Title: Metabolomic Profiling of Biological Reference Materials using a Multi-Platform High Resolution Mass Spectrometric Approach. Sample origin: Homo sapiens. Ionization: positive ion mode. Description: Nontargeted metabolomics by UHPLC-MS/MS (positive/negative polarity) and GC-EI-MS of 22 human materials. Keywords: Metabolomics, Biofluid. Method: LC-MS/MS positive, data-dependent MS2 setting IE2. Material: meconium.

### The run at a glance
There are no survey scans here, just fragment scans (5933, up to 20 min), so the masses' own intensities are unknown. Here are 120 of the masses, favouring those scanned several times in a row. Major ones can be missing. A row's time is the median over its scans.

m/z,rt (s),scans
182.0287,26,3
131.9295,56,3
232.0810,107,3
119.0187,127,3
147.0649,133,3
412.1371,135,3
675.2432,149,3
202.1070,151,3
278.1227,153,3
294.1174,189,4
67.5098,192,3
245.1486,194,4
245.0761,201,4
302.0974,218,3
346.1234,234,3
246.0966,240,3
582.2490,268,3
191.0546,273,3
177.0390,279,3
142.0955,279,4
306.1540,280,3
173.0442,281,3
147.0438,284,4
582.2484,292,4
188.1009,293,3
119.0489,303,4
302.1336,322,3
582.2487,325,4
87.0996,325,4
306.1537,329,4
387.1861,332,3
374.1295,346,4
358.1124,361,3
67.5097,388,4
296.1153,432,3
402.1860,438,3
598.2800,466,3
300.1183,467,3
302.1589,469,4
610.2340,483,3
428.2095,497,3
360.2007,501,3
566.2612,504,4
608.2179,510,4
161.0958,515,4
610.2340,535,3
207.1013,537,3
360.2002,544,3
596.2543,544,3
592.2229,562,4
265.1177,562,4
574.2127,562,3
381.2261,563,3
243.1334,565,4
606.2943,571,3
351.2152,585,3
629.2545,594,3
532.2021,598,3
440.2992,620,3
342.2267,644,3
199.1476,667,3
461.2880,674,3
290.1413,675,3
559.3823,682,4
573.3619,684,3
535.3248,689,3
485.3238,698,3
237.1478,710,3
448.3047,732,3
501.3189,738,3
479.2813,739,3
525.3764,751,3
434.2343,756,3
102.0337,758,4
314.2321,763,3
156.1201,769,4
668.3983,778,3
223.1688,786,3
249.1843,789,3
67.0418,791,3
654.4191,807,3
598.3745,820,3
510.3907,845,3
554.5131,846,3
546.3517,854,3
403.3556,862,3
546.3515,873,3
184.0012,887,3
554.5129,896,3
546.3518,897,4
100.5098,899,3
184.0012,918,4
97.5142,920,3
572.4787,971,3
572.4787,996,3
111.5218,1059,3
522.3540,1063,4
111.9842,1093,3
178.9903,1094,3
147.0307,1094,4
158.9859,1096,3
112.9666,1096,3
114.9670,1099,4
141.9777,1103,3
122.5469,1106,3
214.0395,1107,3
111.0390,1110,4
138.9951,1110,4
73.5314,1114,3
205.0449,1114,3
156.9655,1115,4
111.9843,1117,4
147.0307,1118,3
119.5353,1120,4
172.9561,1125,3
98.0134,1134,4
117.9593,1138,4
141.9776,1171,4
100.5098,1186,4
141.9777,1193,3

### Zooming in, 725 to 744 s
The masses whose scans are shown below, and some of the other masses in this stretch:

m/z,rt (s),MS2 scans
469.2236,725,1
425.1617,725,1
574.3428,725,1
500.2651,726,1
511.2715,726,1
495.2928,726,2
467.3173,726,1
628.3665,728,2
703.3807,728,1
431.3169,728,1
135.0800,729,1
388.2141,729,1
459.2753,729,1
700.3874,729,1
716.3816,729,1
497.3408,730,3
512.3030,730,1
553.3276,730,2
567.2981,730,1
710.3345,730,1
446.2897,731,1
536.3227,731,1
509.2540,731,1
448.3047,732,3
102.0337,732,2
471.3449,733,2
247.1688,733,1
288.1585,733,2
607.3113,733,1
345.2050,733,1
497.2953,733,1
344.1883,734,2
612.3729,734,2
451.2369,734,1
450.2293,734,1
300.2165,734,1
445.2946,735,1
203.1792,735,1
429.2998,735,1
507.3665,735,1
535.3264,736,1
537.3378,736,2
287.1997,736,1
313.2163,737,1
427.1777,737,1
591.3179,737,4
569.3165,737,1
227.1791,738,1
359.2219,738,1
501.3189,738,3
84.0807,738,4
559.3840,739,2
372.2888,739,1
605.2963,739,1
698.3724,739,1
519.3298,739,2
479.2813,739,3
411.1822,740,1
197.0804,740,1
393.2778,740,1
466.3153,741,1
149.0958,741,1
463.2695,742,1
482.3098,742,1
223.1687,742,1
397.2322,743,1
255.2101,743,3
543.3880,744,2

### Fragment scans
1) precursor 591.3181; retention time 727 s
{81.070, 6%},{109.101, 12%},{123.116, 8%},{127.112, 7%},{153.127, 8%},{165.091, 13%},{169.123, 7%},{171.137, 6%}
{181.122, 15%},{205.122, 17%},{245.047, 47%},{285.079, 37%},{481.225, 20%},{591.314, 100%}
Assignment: Fragments with one fitting formula: 171.137 C10H19O2+, 169.123 C10H17O2+, 153.127 C10H17O+, 127.112 C8H15O+, 123.116 C9H15+, 109.101 C8H13+, 81.070 C6H9+.

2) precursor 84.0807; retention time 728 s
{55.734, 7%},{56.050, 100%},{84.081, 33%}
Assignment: Ion C5H10N+, likely [M+H]+ of C5H9N; structure open. A better scan would help confirm this. Confidence 0.82.
Peaks: m/z 84.081 precursor; m/z 56.050 C3H6N+

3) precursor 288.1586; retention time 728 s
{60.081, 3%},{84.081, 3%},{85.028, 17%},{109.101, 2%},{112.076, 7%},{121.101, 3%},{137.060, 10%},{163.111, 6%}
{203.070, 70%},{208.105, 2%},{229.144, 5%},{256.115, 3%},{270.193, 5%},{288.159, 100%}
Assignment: [M+H]+ of C17H21NO3; a weak lead is Feruperin, COc1cc(C=CC=CC(=O)N2CCCCC2)ccc1O or something close to it. Confidence 0.62. Class: Phenols.
Peaks: m/z 288.159 precursor; m/z 203.070 C12H11O3+; m/z 163.111 C11H15O+; m/z 137.060 C8H9O2+; m/z 121.101 C9H13+; m/z 112.076 C6H10NO+; m/z 85.028 C4H5O2+; m/z 84.081 C5H10N+; m/z 60.081 C3H10N+
Candidates for C17H21NO3 [M+H]+, with the chance of each: Feruperin, COc1cc(C=CC=CC(=O)N2CCCCC2)ccc1O: 0.45; COc1ccc(C=CC=CC(=O)N2CCCCC2)cc1O (in silico): 0.05; none of these: 0.50

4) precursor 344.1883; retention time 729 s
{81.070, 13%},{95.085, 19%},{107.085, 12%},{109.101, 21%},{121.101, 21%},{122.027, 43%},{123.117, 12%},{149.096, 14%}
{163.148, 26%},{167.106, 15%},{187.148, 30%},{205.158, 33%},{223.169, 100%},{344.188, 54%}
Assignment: Ion C17H30NO4S+, likely [M+H]+ of C17H29NO4S; structure open. Confidence 0.85. Class: Carboxylic acids and derivatives.
Peaks: m/z 344.188 precursor; m/z 223.169 C14H23O2+; m/z 205.158 C14H21O+; m/z 187.148 C14H19+; m/z 167.106 C10H15O2+; m/z 163.148 C12H19+; m/z 149.096 C10H13O+; m/z 123.117 C9H15+; m/z 122.027 C3H8NO2S+; m/z 121.101 C9H13+; m/z 109.101 C8H13+; m/z 107.085 C8H11+; m/z 95.085 C7H11+; m/z 81.070 C6H9+

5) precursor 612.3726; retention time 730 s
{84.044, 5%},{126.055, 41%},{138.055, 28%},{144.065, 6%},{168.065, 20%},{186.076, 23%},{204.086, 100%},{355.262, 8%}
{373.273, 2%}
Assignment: Ion C32H54NO10+, likely [M+H]+ of C32H53NO10; structure open. Confidence 0.99. Class: Steroids and steroid derivatives.
Peaks: m/z 355.262 C24H35O2+; m/z 204.086 C8H14NO5+; m/z 186.076 C8H12NO4+; m/z 168.065 C8H10NO3+; m/z 144.065 C6H10NO3+; m/z 138.055 C7H8NO2+; m/z 126.055 C6H8NO2+; m/z 84.044 C4H6NO+
Candidates for C32H53NO10 [M+H]+, with the chance of each: CC(=O)NC1C(OC2CCC3(C)C(C2)C(O)C(O)C2C4CCC(C(C)CCC(=O)O)C4(C)CCC23)OC(CO)C(O)C1O: 0.17; CC(=O)NC1C(OC2CCC3(C)C(C2)CC(O)C2C3CC(O)C3(C)C(C(C)CCC(=O)O)CCC23)OC(CO)C(O)C1O: 0.11; CC(=O)NC1C(OC2C(O)C3C4CCC(C(C)CCC(=O)O)C4(C)CCC3C3(C)CCC(O)CC23)OC(CO)C(O)C1O (in silico): 0.06; none of these: 0.66

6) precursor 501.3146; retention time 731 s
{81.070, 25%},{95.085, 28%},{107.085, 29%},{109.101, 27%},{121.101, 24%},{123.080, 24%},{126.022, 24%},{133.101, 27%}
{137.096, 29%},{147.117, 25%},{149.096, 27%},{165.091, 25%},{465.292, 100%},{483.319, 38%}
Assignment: Fragments with one fitting formula: 149.096 C10H13O+, 147.117 C11H15+, 137.096 C9H13O+, 133.101 C10H13+, 123.080 C8H11O+, 121.101 C9H13+, 109.101 C8H13+, 107.085 C8H11+, 95.085 C7H11+, 81.070 C6H9+.

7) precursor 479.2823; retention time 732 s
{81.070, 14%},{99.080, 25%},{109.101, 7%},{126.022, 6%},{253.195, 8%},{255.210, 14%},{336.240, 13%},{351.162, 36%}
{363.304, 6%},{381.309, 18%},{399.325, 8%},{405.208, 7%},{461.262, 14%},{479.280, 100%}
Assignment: Tentative composition C27H43O5S+. Confidence 0.56.
Peaks: m/z 479.280 precursor; m/z 405.208 C23H33O4S+; m/z 399.325 C27H43O2+; m/z 351.162 C19H27O4S+; m/z 255.210 C19H27+; m/z 253.195 C19H25+; m/z 109.101 C8H13+; m/z 99.080 C6H11O+; m/z 81.070 C6H9+

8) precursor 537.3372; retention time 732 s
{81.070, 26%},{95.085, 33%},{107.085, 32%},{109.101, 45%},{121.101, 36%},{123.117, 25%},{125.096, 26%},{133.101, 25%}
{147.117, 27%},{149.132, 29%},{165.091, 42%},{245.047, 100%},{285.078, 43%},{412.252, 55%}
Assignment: Fragments with one fitting formula: 165.091 C10H13O2+, 149.132 C11H17+, 147.117 C11H15+, 133.101 C10H13+, 125.096 C8H13O+, 123.117 C9H15+, 121.101 C9H13+, 109.101 C8H13+, 107.085 C8H11+, 95.085 C7H11+, 81.070 C6H9+.

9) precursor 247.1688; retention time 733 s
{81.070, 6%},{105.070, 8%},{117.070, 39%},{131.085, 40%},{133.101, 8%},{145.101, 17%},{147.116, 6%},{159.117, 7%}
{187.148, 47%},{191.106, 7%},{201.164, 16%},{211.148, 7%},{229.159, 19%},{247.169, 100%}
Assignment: Composition C16H23O2+; not identified further. Confidence 1.00.
Peaks: m/z 247.169 precursor; m/z 229.159 C16H21O+; m/z 211.148 C16H19+; m/z 201.164 C15H21+; m/z 191.106 C12H15O2+; m/z 187.148 C14H19+; m/z 159.117 C12H15+; m/z 147.116 C11H15+; m/z 145.101 C11H13+; m/z 133.101 C10H13+; m/z 131.085 C10H11+; m/z 117.070 C9H9+; m/z 105.070 C8H9+; m/z 81.070 C6H9+

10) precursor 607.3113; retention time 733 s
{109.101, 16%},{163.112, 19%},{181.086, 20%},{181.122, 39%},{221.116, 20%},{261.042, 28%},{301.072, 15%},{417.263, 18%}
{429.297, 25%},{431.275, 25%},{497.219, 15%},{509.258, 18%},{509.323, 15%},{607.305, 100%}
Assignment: Fragments with one fitting formula: 163.112 C11H15O+, 109.101 C8H13+.

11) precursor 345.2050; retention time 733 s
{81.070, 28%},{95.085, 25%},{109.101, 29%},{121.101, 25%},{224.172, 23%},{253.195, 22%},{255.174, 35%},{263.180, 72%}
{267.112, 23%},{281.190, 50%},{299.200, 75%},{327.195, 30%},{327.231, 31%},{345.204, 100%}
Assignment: Composition C21H29O4+; not identified further. Confidence 0.99.
Peaks: m/z 345.204 precursor; m/z 327.195 C21H27O3+; m/z 299.200 C20H27O2+; m/z 281.190 C20H25O+; m/z 263.180 C20H23+; m/z 255.174 C18H23O+; m/z 253.195 C19H25+; m/z 121.101 C9H13+; m/z 109.101 C8H13+; m/z 95.085 C7H11+; m/z 81.070 C6H9+

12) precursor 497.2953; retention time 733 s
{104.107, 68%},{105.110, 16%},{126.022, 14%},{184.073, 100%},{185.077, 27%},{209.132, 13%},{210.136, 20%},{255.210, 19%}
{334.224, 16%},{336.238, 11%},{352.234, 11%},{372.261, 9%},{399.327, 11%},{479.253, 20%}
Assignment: Fragments with one fitting formula: 104.107 C5H14NO+. Commonly read as 104.107 (choline), though other structures fit.

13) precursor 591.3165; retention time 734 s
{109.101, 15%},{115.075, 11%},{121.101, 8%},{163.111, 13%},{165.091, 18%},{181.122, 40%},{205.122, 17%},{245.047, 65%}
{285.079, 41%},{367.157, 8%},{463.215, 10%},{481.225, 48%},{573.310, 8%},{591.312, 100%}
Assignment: Fragments with one fitting formula: 165.091 C10H13O2+, 163.111 C11H15O+, 121.101 C9H13+, 115.075 C6H11O2+, 109.101 C8H13+. Candidate ion formulas, none certain: C33H43N4O6+ 0.10.

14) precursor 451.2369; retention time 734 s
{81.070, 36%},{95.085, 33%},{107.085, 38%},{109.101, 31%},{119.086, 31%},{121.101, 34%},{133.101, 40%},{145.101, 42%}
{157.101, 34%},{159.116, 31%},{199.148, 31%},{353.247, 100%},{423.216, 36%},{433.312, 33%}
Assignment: Fragments with one fitting formula: 159.116 C12H15+, 157.101 C12H13+, 145.101 C11H13+, 133.101 C10H13+, 121.101 C9H13+, 119.086 C9H11+, 109.101 C8H13+, 107.085 C8H11+, 95.085 C7H11+, 81.070 C6H9+.

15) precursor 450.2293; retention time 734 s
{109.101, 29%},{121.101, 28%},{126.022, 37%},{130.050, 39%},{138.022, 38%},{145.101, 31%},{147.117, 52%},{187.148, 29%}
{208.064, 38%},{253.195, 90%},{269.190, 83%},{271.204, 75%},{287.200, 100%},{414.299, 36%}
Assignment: Candidate ion formulas, none certain: C24H36NO5S+ 0.63. If C24H36NO5S+: assigned product ions: 287.200 C19H27O2+, 271.204 C19H27O+, 269.190 C19H25O+, 253.195 C19H25+, 208.064 C7H14NO4S+, 187.148 C14H19+, 147.117 C11H15+, 145.101 C11H13+, 138.022 C3H8NO3S+, 130.050 C5H8NO3+, 126.022 C2H8NO3S+, 121.101 C9H13+, 109.101 C8H13+.

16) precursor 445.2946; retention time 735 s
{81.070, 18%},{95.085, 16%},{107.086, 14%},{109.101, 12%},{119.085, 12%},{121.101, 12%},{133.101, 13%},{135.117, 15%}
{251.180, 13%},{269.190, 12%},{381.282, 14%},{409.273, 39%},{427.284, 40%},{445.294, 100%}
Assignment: Composition C27H41O5+; not identified further. Confidence 0.99.
Peaks: m/z 445.294 precursor; m/z 427.284 C27H39O4+; m/z 409.273 C27H37O3+; m/z 269.190 C19H25O+; m/z 135.117 C10H15+; m/z 133.101 C10H13+; m/z 121.101 C9H13+; m/z 119.085 C9H11+; m/z 109.101 C8H13+; m/z 107.086 C8H11+; m/z 95.085 C7H11+; m/z 81.070 C6H9+

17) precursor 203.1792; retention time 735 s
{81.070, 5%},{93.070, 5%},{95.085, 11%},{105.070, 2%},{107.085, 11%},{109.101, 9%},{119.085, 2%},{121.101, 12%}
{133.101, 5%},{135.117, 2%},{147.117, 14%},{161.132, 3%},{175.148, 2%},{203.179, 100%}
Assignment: Composition C15H23+; not identified further. Confidence 1.00.
Peaks: m/z 203.179 precursor; m/z 175.148 C13H19+; m/z 161.132 C12H17+; m/z 147.117 C11H15+; m/z 135.117 C10H15+; m/z 133.101 C10H13+; m/z 121.101 C9H13+; m/z 119.085 C9H11+; m/z 109.101 C8H13+; m/z 107.085 C8H11+; m/z 105.070 C8H9+; m/z 95.085 C7H11+; m/z 93.070 C7H9+; m/z 81.070 C6H9+

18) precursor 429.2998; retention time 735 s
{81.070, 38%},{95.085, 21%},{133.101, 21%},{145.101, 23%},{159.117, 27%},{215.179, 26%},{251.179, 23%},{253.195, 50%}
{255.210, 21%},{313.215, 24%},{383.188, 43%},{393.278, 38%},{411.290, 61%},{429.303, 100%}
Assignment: Mass differences fit H2O to 411.290, 2 H2O to 393.278. Fragments with one fitting formula: 159.117 C12H15+, 145.101 C11H13+, 133.101 C10H13+, 95.085 C7H11+, 81.070 C6H9+.

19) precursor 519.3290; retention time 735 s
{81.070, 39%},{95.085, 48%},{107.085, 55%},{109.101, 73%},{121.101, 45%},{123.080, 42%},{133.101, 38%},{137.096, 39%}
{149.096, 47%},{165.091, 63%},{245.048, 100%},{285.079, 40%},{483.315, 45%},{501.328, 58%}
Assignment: Composition C30H47O7+; not identified further. Confidence 0.95.
Peaks: m/z 165.091 C10H13O2+; m/z 149.096 C10H13O+; m/z 137.096 C9H13O+; m/z 133.101 C10H13+; m/z 123.080 C8H11O+; m/z 121.101 C9H13+; m/z 109.101 C8H13+; m/z 107.085 C8H11+; m/z 95.085 C7H11+; m/z 81.070 C6H9+

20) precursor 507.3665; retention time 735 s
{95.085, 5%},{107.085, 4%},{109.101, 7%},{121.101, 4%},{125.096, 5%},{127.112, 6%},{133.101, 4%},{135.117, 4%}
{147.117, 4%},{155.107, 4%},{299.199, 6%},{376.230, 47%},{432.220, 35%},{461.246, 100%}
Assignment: Tentative composition C30H51O6+. This spectrum alone may not be enough to confirm it. Much of the strong signal is not assigned to this ion.

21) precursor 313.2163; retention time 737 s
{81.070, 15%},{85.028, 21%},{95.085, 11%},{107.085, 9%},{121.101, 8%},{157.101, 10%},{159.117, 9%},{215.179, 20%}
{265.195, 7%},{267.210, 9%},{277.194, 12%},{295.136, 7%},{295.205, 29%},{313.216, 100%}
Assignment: Composition C21H29O2+; not identified further. Confidence 1.00.
Peaks: m/z 313.216 precursor; m/z 295.205 C21H27O+; m/z 277.194 C21H25+; m/z 267.210 C20H27+; m/z 265.195 C20H25+; m/z 215.179 C16H23+; m/z 159.117 C12H15+; m/z 157.101 C12H13+; m/z 121.101 C9H13+; m/z 107.085 C8H11+; m/z 95.085 C7H11+; m/z 85.028 C4H5O2+; m/z 81.070 C6H9+

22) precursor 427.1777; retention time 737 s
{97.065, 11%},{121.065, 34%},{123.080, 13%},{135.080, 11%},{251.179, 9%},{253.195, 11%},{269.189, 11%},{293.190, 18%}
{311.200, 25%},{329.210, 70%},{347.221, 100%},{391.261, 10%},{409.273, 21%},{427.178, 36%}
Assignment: Tentative composition C21H31O7S+. Confidence 0.59. Class: Steroids and steroid derivatives.
Peaks: m/z 427.178 precursor; m/z 347.221 C21H31O4+; m/z 329.210 C21H29O3+; m/z 269.189 C19H25O+; m/z 253.195 C19H25+; m/z 251.179 C19H23+; m/z 135.080 C9H11O+; m/z 123.080 C8H11O+; m/z 121.065 C8H9O+; m/z 97.065 C6H9O+
Candidates for C21H30O7S [M+H]+, with the chance of each: CC12CCC(=O)C=C1CCC1C2C(O)CC2(C)C(C(=O)COS(=O)(=O)O)CCC12: 0.37; none of these: 0.63

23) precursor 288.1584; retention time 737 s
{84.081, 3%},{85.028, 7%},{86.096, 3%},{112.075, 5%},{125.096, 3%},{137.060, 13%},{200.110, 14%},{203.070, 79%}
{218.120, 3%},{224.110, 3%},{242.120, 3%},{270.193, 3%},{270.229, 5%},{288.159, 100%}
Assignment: Composition C17H22NO3+; not identified further. Confidence 0.99.
Peaks: m/z 288.159 precursor; m/z 203.070 C12H11O3+; m/z 137.060 C8H9O2+; m/z 125.096 C8H13O+; m/z 112.075 C6H10NO+; m/z 85.028 C4H5O2+

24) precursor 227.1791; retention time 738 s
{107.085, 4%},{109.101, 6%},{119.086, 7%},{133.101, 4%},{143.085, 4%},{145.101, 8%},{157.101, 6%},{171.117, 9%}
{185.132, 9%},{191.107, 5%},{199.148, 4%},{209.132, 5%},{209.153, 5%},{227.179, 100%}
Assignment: Composition C17H23+; not identified further. Confidence 0.99.
Peaks: m/z 227.179 precursor; m/z 199.148 C15H19+; m/z 185.132 C14H17+; m/z 171.117 C13H15+; m/z 157.101 C12H13+; m/z 145.101 C11H13+; m/z 143.085 C11H11+; m/z 133.101 C10H13+; m/z 119.086 C9H11+; m/z 109.101 C8H13+; m/z 107.085 C8H11+

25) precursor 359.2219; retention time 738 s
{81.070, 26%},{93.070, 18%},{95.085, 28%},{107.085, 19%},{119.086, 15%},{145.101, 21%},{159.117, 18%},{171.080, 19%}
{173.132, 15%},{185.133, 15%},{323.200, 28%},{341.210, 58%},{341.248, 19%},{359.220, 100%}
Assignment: Composition C22H31O4+; not identified further. Confidence 1.00.
Peaks: m/z 359.220 precursor; m/z 341.210 C22H29O3+; m/z 323.200 C22H27O2+; m/z 185.133 C14H17+; m/z 173.132 C13H17+; m/z 171.080 C12H11O+; m/z 159.117 C12H15+; m/z 145.101 C11H13+; m/z 119.086 C9H11+; m/z 107.085 C8H11+; m/z 95.085 C7H11+; m/z 93.070 C7H9+; m/z 81.070 C6H9+

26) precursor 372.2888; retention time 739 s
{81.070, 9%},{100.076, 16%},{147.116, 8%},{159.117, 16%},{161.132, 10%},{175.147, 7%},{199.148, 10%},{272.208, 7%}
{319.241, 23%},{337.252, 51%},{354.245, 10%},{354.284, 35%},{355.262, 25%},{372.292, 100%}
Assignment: Mass differences fit NH3 to 355.262, H2O + NH3 to 337.252. Fragments with one fitting formula: 161.132 C12H17+, 159.117 C12H15+, 147.116 C11H15+, 100.076 C5H10NO+, 81.070 C6H9+.

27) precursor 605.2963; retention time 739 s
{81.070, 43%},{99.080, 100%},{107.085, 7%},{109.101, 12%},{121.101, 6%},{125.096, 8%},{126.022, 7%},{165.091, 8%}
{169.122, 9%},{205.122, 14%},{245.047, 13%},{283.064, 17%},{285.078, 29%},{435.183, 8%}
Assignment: Fragments with one fitting formula: 169.122 C10H17O2+, 165.091 C10H13O2+, 125.096 C8H13O+, 121.101 C9H13+, 109.101 C8H13+, 107.085 C8H11+, 99.080 C6H11O+, 81.070 C6H9+.

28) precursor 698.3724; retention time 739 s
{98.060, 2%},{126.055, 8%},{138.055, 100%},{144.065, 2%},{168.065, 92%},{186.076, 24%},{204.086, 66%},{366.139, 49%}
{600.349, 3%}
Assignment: Tentative composition C35H56NO13+. Confidence 0.58.
Peaks: m/z 366.139 C14H24NO10+; m/z 204.086 C8H14NO5+; m/z 186.076 C8H12NO4+; m/z 168.065 C8H10NO3+; m/z 138.055 C7H8NO2+; m/z 126.055 C6H8NO2+

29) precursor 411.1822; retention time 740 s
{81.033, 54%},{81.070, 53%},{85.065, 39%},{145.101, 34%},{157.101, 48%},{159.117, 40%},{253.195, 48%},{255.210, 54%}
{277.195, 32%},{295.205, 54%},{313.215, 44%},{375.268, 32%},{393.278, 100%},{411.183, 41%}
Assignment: Fragments with one fitting formula: 159.117 C12H15+, 157.101 C12H13+, 145.101 C11H13+, 85.065 C5H9O+, 81.070 C6H9+, 81.033 C5H5O+.

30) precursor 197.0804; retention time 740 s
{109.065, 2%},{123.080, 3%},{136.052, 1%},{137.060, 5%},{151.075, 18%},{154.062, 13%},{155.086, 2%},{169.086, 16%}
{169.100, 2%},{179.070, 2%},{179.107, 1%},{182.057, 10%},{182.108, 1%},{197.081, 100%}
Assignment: Ion C10H13O4+, likely [M+H]+ of C10H12O4; structure open. Confidence 0.97.
Peaks: m/z 197.081 precursor; m/z 182.057 C9H10O4+•; m/z 179.070 C10H11O3+; m/z 169.086 C9H13O3+; m/z 154.062 C8H10O3+•; m/z 151.075 C9H11O2+; m/z 137.060 C8H9O2+; m/z 123.080 C8H11O+; m/z 109.065 C7H9O+
Candidates for C10H12O4 [M+H]+, with the chance of each: 2,6-dimethoxy-3,5-dimethylcyclohexa-2,5-diene-1,4-dione, COC1=C(C)C(=O)C(C)=C(OC)C1=O: 0.07; Aurantiogliocladin, COC1=C(OC)C(=O)C(C)=C(C)C1=O: 0.05; 4,5-dimethoxy-3,6-dimethylcyclohexa-3,5-diene-1,2-dione, COC1=C(C)C(=O)C(=O)C(C)=C1OC: 0.04; none of these: 0.84

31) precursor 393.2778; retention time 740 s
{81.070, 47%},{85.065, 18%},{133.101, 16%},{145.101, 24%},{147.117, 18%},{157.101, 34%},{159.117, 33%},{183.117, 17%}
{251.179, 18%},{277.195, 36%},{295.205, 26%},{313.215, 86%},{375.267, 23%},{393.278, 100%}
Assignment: Composition C27H37O2+; not identified further. Confidence 0.97.
Peaks: m/z 393.278 precursor; m/z 375.267 C27H35O+; m/z 313.215 C21H29O2+; m/z 295.205 C21H27O+; m/z 277.195 C21H25+; m/z 251.179 C19H23+; m/z 183.117 C14H15+; m/z 159.117 C12H15+; m/z 157.101 C12H13+; m/z 147.117 C11H15+; m/z 145.101 C11H13+; m/z 133.101 C10H13+; m/z 85.065 C5H9O+; m/z 81.070 C6H9+

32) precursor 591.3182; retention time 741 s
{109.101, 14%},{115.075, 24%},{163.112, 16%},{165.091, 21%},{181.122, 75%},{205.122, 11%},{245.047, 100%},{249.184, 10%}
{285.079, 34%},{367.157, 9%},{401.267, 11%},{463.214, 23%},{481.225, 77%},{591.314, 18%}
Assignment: Fragments with one fitting formula: 163.112 C11H15O+, 115.075 C6H11O2+, 109.101 C8H13+.

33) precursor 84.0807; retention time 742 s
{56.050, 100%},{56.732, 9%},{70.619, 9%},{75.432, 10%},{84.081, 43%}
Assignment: Ion C5H10N+, likely [M+H]+ of C5H9N; structure open. A better scan would help confirm this. Confidence 0.89.
Peaks: m/z 84.081 precursor; m/z 56.050 C3H6N+
Candidates for C5H9N [M+H]+, with the chance of each: Pentanenitrile, CCCCC#N: 0.31; 2-Methylbutyronitrile, CCC(C)C#N: 0.05; 1-methyl-1-azaspiro[2.2]pentane, CN1CC12CC2: 0.04; none of these: 0.60

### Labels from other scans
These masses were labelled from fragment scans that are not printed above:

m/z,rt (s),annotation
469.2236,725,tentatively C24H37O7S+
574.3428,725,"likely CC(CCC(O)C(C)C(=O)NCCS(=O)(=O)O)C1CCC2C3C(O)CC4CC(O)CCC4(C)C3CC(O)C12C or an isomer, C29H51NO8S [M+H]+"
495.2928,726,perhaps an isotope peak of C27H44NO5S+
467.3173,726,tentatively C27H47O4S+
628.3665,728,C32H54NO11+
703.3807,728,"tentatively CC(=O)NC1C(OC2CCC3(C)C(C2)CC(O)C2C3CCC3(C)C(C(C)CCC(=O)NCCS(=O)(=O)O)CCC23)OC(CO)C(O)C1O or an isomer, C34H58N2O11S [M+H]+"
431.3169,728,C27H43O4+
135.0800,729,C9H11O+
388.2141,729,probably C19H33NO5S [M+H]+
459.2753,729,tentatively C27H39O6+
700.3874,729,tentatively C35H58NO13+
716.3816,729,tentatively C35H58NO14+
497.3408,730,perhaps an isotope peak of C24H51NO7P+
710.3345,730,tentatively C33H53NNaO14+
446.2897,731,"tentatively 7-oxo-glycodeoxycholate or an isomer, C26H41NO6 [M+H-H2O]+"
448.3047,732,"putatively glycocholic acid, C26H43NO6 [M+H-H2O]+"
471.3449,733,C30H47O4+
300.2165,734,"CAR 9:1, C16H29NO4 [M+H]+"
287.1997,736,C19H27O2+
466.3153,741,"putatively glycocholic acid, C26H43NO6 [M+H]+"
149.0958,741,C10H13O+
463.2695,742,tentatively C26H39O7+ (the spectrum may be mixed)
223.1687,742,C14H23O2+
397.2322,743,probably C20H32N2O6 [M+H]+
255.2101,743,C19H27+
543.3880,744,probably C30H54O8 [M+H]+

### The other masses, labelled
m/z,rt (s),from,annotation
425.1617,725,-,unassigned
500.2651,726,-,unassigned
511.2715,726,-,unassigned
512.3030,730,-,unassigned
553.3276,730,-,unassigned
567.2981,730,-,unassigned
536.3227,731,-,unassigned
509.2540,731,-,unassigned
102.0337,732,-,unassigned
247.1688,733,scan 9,C16H23O2+
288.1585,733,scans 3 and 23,"tentatively Feruperin or an isomer, C17H21NO3 [M+H]+"
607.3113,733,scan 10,unassigned
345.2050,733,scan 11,C21H29O4+
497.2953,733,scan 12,unassigned
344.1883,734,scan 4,probably C17H29NO4S [M+H]+
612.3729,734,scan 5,probably C32H53NO10 [M+H]+
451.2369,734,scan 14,unassigned
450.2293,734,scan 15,unassigned
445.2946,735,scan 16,C27H41O5+
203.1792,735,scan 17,C15H23+
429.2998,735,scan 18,unassigned
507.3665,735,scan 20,tentatively C30H51O6+ (the spectrum may be mixed)
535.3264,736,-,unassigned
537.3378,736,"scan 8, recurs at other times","unassigned (perhaps background, or a peak's tail)"
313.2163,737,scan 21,C21H29O2+
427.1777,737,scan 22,tentatively C21H31O7S+
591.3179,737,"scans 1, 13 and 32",unassigned
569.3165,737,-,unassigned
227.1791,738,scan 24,C17H23+
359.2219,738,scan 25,C22H31O4+
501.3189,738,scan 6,unassigned
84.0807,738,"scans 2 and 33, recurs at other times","probably C5H9N [M+H]+ (perhaps background, or a peak's tail)"
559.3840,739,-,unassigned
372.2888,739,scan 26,unassigned
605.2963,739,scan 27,unassigned
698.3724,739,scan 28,tentatively C35H56NO13+
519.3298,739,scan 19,C30H47O7+
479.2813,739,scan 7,tentatively C27H43O5S+
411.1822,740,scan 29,unassigned
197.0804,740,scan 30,probably C10H12O4 [M+H]+
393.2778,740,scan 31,C27H37O2+
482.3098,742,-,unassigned